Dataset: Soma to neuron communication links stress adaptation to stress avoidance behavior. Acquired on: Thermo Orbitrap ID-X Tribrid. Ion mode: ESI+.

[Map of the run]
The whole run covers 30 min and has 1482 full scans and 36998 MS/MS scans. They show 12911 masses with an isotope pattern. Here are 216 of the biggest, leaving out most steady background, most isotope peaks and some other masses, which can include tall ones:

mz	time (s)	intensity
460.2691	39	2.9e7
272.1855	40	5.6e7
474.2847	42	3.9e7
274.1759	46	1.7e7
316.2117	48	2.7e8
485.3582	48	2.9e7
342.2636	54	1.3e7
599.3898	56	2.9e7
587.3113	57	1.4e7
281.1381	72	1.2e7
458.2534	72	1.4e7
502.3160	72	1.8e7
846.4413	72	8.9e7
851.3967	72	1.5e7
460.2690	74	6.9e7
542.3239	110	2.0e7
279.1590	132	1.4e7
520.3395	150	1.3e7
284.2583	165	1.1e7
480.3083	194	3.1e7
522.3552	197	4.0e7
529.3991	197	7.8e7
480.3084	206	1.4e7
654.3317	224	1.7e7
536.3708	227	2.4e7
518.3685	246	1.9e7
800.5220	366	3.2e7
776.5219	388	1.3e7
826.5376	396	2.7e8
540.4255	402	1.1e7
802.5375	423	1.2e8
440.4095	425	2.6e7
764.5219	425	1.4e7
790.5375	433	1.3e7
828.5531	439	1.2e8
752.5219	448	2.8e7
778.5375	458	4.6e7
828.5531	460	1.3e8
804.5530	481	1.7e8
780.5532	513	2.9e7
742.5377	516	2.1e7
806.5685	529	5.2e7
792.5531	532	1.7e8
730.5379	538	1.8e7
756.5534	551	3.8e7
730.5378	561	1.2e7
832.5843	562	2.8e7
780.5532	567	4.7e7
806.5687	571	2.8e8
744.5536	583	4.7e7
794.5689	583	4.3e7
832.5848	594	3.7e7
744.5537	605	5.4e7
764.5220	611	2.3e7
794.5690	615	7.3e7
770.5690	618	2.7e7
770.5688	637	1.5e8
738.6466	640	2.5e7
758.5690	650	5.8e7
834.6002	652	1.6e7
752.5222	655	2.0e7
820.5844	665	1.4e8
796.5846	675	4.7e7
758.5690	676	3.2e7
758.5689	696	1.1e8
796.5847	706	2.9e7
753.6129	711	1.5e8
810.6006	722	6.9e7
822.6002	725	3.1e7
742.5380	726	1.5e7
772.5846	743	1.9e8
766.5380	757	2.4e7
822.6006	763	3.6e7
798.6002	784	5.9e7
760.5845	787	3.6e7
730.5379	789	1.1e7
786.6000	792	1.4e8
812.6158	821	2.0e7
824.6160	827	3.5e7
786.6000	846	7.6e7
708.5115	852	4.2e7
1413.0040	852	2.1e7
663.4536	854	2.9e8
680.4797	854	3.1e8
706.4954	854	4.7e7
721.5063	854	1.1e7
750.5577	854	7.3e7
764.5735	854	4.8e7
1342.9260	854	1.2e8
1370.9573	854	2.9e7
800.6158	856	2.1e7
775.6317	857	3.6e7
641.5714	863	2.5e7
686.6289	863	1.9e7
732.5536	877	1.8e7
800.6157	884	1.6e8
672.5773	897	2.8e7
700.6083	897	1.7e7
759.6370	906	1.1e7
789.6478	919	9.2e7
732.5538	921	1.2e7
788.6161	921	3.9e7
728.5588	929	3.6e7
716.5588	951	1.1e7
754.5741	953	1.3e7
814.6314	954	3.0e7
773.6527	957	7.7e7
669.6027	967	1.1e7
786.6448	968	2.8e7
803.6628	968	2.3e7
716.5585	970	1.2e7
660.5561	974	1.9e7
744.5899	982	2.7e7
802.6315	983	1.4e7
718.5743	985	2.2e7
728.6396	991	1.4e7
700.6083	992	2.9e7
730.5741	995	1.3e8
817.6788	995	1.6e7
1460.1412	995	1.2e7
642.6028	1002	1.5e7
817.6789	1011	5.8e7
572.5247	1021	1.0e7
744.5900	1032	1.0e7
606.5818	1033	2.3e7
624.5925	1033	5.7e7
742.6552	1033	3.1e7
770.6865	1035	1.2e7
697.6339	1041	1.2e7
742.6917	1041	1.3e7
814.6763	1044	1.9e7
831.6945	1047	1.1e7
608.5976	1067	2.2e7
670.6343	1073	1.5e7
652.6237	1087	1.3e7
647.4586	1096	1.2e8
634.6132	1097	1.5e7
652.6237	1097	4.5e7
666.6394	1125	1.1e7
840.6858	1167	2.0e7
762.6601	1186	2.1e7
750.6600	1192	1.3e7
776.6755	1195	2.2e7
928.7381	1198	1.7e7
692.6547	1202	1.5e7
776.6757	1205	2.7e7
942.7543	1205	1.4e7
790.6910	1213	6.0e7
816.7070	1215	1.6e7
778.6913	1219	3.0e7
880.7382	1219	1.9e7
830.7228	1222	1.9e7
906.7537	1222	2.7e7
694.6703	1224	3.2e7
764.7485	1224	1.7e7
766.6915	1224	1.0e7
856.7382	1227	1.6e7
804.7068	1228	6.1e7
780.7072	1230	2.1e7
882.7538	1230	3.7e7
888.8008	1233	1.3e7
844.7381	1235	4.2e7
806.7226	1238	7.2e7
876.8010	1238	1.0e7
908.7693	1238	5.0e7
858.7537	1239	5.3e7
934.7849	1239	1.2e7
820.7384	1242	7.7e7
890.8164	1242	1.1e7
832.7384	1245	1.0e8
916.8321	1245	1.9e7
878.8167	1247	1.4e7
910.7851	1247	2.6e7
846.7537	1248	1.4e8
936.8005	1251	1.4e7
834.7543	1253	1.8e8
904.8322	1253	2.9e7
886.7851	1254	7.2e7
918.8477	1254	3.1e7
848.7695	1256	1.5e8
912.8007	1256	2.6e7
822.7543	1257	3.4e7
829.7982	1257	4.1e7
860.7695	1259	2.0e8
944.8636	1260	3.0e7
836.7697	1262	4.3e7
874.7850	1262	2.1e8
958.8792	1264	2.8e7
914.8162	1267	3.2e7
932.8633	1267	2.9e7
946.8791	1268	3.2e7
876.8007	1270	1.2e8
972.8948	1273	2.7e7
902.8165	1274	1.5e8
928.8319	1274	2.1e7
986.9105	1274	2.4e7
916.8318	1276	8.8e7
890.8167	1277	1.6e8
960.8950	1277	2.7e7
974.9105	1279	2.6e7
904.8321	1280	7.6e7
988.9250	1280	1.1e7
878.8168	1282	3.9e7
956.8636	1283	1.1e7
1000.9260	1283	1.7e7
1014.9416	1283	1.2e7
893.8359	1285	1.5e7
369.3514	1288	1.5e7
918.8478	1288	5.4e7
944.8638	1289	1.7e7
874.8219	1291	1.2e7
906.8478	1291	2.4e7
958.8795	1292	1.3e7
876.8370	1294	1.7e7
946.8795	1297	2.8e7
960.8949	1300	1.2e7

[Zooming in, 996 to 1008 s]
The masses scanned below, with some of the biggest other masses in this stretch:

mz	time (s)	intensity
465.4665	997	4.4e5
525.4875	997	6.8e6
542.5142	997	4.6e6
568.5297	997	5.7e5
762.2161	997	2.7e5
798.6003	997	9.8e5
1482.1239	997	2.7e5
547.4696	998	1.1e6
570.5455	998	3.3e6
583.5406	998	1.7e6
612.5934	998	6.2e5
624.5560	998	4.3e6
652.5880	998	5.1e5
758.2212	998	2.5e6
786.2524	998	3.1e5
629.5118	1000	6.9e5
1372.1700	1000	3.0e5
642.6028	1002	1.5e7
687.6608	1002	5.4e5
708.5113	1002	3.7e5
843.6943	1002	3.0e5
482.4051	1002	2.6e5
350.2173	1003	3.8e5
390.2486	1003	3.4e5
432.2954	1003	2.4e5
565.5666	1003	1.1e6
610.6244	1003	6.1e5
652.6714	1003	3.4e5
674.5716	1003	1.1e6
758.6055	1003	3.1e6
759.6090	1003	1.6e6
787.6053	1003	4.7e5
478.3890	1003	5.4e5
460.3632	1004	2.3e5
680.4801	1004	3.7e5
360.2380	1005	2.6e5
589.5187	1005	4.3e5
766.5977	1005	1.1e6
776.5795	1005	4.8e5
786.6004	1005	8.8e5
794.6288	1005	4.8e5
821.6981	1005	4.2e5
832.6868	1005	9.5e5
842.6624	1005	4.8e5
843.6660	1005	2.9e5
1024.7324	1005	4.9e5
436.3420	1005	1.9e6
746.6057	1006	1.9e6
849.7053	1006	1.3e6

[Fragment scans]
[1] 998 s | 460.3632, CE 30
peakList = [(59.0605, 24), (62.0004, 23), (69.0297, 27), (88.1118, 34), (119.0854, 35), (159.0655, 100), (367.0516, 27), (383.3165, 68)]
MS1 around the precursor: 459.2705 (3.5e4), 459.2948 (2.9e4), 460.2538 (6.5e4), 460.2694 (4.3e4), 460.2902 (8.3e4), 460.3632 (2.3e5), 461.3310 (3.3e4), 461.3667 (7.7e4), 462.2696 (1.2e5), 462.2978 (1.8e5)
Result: Ion formula C25H50NO6+; adduct and structure open.
Fragment ions: 119.0854: C9H11+; 159.0655: C7H11O4+

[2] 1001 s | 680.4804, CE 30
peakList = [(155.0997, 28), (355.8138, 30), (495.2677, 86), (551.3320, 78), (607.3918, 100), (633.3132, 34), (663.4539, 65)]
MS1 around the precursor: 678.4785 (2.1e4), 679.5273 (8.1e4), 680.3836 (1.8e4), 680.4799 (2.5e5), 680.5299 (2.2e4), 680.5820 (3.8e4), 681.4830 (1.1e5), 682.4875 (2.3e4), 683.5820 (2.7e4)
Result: Ion formula probably C42H67NO4P+. A better scan would help confirm this.

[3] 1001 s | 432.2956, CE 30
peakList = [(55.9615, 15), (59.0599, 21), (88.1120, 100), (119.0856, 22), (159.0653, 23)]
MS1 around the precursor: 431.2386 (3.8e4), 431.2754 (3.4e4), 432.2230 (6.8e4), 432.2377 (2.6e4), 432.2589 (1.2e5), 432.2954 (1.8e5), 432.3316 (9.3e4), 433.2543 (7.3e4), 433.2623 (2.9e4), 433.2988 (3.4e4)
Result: Ion formula probably C22H42NO7+. A better scan would help confirm this. The spectrum may be mixed.
Fragment ions: 88.1120: C5H14N+; 119.0856: C9H11+; 159.0653: C7H11O4+

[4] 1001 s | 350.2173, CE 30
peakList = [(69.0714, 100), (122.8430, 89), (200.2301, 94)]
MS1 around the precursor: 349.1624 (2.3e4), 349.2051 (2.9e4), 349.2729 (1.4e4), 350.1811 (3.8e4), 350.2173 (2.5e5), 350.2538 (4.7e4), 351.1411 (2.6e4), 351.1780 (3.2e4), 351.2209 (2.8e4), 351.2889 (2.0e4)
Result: Ion formula probably C16H32NO7+. This ion alone may not settle the call. Some main peaks are unassigned, so the spectrum may be mixed.

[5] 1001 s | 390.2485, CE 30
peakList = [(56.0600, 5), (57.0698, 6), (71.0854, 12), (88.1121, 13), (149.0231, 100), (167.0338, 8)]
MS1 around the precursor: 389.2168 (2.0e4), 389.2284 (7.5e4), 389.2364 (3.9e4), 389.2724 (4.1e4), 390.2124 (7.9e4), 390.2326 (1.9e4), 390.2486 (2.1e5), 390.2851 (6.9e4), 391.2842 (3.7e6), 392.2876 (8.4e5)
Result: Small ions: 88.1121 C5H14N+, 71.0854 C5H11+, 57.0698 C4H9+.

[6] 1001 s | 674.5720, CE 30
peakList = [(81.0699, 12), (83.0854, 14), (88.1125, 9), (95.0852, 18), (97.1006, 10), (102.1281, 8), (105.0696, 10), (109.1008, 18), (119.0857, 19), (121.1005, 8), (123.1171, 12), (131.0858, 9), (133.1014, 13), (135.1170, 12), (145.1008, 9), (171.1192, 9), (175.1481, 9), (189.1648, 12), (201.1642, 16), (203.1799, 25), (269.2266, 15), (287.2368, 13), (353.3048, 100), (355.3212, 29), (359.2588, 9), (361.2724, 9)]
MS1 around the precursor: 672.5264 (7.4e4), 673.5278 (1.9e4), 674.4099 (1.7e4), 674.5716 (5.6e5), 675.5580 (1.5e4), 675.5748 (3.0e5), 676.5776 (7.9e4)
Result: Ion formula C42H76NO5+; adduct and structure open. Likely class: Glycerolipids.
Fragment ions: 81.0699: C6H9+; 83.0854: C6H11+; 95.0852: C7H11+; 97.1006: C7H13+; 105.0696: C8H9+; 109.1008: C8H13+; 119.0857: C9H11+; 121.1005: C9H13+; 123.1171: C9H15+; 131.0858: C10H11+; 133.1014: C10H13+; 135.1170: C10H15+; 145.1008: C11H13+; 175.1481: C13H19+; 201.1642: C15H21+; 203.1799: C15H23+; 269.2266: C20H29+; 287.2368: C20H31O+; 353.3048: C22H41O3+; 361.2724: C23H37O3+

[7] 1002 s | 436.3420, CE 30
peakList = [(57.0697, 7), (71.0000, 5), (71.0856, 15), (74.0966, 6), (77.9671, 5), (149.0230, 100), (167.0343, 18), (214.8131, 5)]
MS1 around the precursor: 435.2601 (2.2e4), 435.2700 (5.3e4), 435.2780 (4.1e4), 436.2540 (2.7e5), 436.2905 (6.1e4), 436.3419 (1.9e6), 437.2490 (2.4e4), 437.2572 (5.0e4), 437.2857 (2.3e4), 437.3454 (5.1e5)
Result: C26H46NO4+; most likely C26H42O4 as [M+NH4]+. No structure assigned.
Fragment ions: 57.0697: C4H9+; 71.0856: C5H11+; 149.0230: C8H5O3+; 167.0343: C8H7O4+
Chance of each structure for C26H42O4 [M+NH4]+: Dinonyl phthalate, CCCCCCCCCOC(=O)c1ccccc1C(=O)OCCCCCCCCC 0.11; Octyl decyl phthalate, CCCCCCCCCCOC(=O)c1ccccc1C(=O)OCCCCCCCC 0.05; 1-O-heptyl 2-O-undecyl benzene-1,2-dicarboxylate, CCCCCCCCCCCOC(=O)c1ccccc1C(=O)OCCCCCCC 0.04; bis(2-ethylheptyl) benzene-1,2-dicarboxylate, CCCCCC(CC)COC(=O)c1ccccc1C(=O)OCC(CC)CCCCC 0.03; not listed 0.77

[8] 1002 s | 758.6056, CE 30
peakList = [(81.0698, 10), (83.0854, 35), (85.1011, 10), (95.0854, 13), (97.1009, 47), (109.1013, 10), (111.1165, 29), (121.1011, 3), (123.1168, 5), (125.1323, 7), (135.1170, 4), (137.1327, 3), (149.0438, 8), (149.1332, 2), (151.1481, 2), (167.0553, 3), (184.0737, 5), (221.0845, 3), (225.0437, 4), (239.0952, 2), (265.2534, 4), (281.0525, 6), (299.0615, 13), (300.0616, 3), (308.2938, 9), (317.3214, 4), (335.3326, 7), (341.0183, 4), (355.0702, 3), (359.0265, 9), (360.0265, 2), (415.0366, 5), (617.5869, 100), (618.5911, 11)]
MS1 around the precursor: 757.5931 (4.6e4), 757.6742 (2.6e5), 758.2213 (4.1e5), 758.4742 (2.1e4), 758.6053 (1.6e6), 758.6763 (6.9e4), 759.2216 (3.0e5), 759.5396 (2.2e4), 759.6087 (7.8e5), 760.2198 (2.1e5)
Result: Ion formula C43H85NO7P+; adduct and structure open.
Fragment ions: 81.0698: C6H9+; 83.0854: C6H11+; 85.1011: C6H13+; 95.0854: C7H11+; 97.1009: C7H13+; 109.1013: C8H13+; 111.1165: C8H15+; 123.1168: C9H15+; 125.1323: C9H17+; 135.1170: C10H15+; 184.0737: C5H15NO4P+; 308.2938: C20H38NO+; 617.5869: C41H77O3+ (C2H8NO4P lost)

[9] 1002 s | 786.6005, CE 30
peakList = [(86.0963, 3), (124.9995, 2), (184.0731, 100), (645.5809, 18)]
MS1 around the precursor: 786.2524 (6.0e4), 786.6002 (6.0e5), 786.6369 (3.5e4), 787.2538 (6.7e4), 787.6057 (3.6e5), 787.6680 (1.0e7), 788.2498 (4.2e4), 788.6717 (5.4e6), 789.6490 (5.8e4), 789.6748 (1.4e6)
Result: Ion formula C44H85NO8P+; adduct and structure open.
Fragment ions: 184.0731: C5H15NO4P+; 645.5809: C42H77O4+ (C2H8NO4P lost)

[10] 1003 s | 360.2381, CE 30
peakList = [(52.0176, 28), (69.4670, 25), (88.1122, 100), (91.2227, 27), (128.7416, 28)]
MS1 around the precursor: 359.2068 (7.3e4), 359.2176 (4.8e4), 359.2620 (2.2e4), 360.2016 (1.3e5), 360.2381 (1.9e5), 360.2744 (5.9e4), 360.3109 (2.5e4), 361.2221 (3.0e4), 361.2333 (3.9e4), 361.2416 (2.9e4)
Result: Ion formula probably C18H34NO6+. A better scan would help confirm this. The spectrum may be mixed.
Fragment ions: 52.0176: C3H2N+; 88.1122: C5H14N+

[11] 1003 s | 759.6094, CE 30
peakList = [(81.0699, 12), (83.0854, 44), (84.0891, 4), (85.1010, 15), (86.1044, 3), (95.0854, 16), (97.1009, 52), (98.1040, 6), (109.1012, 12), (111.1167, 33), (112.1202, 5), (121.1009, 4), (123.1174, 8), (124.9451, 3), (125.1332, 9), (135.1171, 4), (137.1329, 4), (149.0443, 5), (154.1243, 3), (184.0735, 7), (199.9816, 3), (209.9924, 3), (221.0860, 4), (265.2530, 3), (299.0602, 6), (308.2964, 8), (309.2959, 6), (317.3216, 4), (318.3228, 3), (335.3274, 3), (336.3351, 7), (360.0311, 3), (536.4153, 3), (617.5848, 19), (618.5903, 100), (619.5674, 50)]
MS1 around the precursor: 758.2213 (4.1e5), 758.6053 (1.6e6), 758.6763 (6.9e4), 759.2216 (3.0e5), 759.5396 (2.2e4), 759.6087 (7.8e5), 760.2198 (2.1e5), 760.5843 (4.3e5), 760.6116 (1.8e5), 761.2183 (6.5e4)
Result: Ion formula probably C43H85NO7P+. What was isolated is the M+1 isotope of that ion.

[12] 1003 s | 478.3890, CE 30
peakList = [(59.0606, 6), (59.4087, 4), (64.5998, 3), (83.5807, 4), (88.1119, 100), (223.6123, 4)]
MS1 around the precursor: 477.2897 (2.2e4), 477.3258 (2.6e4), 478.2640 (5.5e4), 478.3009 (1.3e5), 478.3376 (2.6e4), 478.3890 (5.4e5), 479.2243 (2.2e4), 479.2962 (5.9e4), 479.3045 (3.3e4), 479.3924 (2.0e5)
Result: Ion formula C29H52NO4+; adduct and structure open.
Fragment ions: 88.1119: C5H14N+

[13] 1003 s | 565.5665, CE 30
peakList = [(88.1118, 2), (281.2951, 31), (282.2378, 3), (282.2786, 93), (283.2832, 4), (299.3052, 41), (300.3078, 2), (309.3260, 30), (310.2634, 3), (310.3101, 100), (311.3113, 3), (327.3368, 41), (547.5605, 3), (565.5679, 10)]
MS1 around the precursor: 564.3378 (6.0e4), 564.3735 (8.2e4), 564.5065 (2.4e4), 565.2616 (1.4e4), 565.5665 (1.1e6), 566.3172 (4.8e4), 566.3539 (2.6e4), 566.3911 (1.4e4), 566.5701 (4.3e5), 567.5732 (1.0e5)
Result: [M+H]+ of C36H72N2O2; probably N-[2-(hexadecanoylamino)ethyl]octadecanamide, CCCCCCCCCCCCCCCCCC(=O)NCCNC(=O)CCCCCCCCCCCCCCC or a near isomer. Likely class: Fatty Acyls.
Fragment ions: 281.2951: C18H37N2+; 282.2786: C18H36NO+; 299.3052: C18H39N2O+; 309.3260: C20H41N2+; 310.3101: C20H40NO+; 327.3368: C20H43N2O+; 565.5679: precursor

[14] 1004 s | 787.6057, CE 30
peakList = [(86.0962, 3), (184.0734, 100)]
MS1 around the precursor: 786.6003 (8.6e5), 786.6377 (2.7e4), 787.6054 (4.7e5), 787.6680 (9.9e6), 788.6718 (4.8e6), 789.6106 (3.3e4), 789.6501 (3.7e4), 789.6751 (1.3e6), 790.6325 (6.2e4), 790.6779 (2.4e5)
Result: Ion formula C44H85NO8P+; adduct and structure open. What was isolated is the M+1 isotope of that ion. The spectrum may be mixed.

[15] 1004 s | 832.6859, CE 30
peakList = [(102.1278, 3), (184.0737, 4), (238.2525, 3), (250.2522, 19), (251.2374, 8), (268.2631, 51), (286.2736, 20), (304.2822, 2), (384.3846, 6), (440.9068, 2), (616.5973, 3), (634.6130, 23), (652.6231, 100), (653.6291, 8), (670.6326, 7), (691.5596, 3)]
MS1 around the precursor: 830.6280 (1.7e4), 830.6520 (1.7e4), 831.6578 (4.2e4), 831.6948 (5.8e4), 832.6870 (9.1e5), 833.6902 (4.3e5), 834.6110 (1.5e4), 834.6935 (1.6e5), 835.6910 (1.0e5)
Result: C47H94NO10+; most likely C47H93NO10 as [M+H]+. No structure assigned. Likely class: Sphingolipids.
Fragment ions: 250.2522: C17H32N+; 251.2374: C17H31O+; 268.2631: C17H34NO+; 286.2736: C17H36NO2+; 634.6130: C41H80NO3+ (C6H14O7 lost); 652.6231: C41H82NO4+ (C6H12O6 lost); 670.6326: C41H84NO5+ (C6H10O5 lost)

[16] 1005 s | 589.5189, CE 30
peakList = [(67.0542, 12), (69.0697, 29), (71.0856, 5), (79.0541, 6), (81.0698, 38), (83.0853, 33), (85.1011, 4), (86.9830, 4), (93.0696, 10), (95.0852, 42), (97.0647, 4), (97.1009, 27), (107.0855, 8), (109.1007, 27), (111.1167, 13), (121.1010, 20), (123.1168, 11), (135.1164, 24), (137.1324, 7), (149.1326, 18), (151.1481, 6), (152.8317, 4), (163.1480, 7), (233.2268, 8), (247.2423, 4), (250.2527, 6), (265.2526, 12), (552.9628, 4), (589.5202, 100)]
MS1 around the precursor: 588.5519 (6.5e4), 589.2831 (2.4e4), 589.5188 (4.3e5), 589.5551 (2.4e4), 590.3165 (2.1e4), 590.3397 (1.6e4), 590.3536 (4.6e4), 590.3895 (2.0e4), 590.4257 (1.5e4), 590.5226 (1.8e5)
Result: Ion formula C38H69O4+; adduct and structure open.
Fragment ions: 67.0542: C5H7+; 69.0697: C5H9+; 71.0856: C5H11+; 79.0541: C6H7+; 81.0698: C6H9+; 83.0853: C6H11+; 85.1011: C6H13+; 93.0696: C7H9+; 95.0852: C7H11+; 97.0647: C6H9O+; 97.1009: C7H13+; 107.0855: C8H11+; 109.1007: C8H13+; 111.1167: C8H15+; 121.1010: C9H13+; 123.1168: C9H15+; 135.1164: C10H15+; 137.1324: C10H17+; 149.1326: C11H17+; 151.1481: C11H19+; 163.1480: C12H19+; 233.2268: C17H29+; 247.2423: C18H31+; 265.2526: C18H33O+; 589.5202: precursor

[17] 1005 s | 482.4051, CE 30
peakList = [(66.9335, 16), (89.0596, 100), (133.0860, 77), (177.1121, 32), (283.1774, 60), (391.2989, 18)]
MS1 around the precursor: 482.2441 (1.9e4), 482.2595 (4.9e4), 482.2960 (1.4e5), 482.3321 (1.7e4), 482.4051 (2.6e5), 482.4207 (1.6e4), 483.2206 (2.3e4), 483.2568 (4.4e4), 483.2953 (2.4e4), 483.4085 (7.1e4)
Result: C25H56NO7+; most likely C25H52O7 as [M+NH4]+. No structure assigned. Likely class: Organooxygen compounds.
Chance of each structure for C25H52O7 [M+NH4]+: CCCCCCCCCCCCCOCCOCCOCCOCCOCCOCCO 0.28; CCCCCCCCCCCC(C)OCCOCCOCCOCCOCCOCCO (in silico) 0.06; not listed 0.66

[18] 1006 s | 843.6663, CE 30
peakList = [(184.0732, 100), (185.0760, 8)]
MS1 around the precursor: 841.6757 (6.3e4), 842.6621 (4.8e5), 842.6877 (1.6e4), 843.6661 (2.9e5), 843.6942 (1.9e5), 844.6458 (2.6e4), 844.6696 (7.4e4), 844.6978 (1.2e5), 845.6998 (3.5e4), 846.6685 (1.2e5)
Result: Probably PC 40:2, C48H92NO8P, as [M+H]+. What was isolated is the M+1 isotope of that ion.

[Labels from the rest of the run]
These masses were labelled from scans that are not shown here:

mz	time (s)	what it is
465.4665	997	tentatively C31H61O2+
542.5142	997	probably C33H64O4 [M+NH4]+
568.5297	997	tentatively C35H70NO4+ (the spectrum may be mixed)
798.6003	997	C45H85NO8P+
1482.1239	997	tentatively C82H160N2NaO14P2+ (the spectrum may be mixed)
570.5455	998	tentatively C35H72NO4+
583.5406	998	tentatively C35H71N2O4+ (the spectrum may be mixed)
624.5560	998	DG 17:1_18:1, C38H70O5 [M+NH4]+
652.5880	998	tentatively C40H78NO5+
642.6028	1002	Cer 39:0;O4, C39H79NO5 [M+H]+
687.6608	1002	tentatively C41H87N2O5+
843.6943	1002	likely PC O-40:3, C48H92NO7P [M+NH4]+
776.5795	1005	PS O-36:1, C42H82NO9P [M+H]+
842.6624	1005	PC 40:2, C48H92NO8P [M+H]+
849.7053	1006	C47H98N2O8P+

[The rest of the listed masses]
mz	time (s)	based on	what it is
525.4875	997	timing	probably [M+H]+ of the molecule that gives 542.5142 (C33H64O4)
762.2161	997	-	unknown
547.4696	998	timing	probably [M+Na]+ of the molecule that gives 542.5142 (C33H64O4)
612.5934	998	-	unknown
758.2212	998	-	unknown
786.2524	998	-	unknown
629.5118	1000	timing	probably [M+Na]+ of the molecule that gives 624.5560 (DG 17:1_18:1)
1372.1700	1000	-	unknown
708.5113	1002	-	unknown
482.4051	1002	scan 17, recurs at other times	probably C25H52O7 [M+NH4]+ (perhaps background, or a peak's tail)
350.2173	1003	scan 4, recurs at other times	tentatively C16H32NO7+ (the spectrum may be mixed) (perhaps background, or a peak's tail)
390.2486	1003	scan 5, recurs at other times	unknown (perhaps background, or a peak's tail)
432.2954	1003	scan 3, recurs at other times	tentatively C22H42NO7+ (the spectrum may be mixed) (perhaps background, or a peak's tail)
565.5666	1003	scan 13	likely N-[2-(hexadecanoylamino)ethyl]octadecanamide or an isomer, C36H72N2O2 [M+H]+, usually a lab contaminant
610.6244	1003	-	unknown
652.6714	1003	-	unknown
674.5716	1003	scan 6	C42H76NO5+
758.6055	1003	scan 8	C43H85NO7P+
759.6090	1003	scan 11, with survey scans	probably an isotope peak of 758.6055
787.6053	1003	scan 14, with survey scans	probably an isotope peak of 786.6004
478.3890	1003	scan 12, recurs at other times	C29H52NO4+ (perhaps background, or a peak's tail)
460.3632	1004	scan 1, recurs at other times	C25H50NO6+ (perhaps background, or a peak's tail)
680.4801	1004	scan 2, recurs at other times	tentatively C42H67NO4P+ (perhaps background, or a peak's tail)
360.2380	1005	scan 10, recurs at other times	tentatively C18H34NO6+ (the spectrum may be mixed) (perhaps background, or a peak's tail)
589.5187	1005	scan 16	C38H69O4+
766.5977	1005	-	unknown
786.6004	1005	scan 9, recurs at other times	C44H85NO8P+ (perhaps background, or a peak's tail)
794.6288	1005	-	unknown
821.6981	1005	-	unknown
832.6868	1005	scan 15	probably C47H93NO10 [M+H]+
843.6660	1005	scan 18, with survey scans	probably an isotope peak of 842.6624
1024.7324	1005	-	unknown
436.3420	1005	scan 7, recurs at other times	probably C26H42O4 [M+NH4]+ (perhaps background, or a peak's tail)
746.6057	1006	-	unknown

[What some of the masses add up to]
- At 997 s, 3 masses probably come from one molecule, C33H64O4: 542.5142 [M+NH4]+, 525.4875 [M+H]+ and 547.4696 [M+Na]+.
- At 998 s, 2 masses probably come from one molecule, DG 17:1_18:1 (C38H70O5): 624.5560 [M+NH4]+ and 629.5118 [M+Na]+.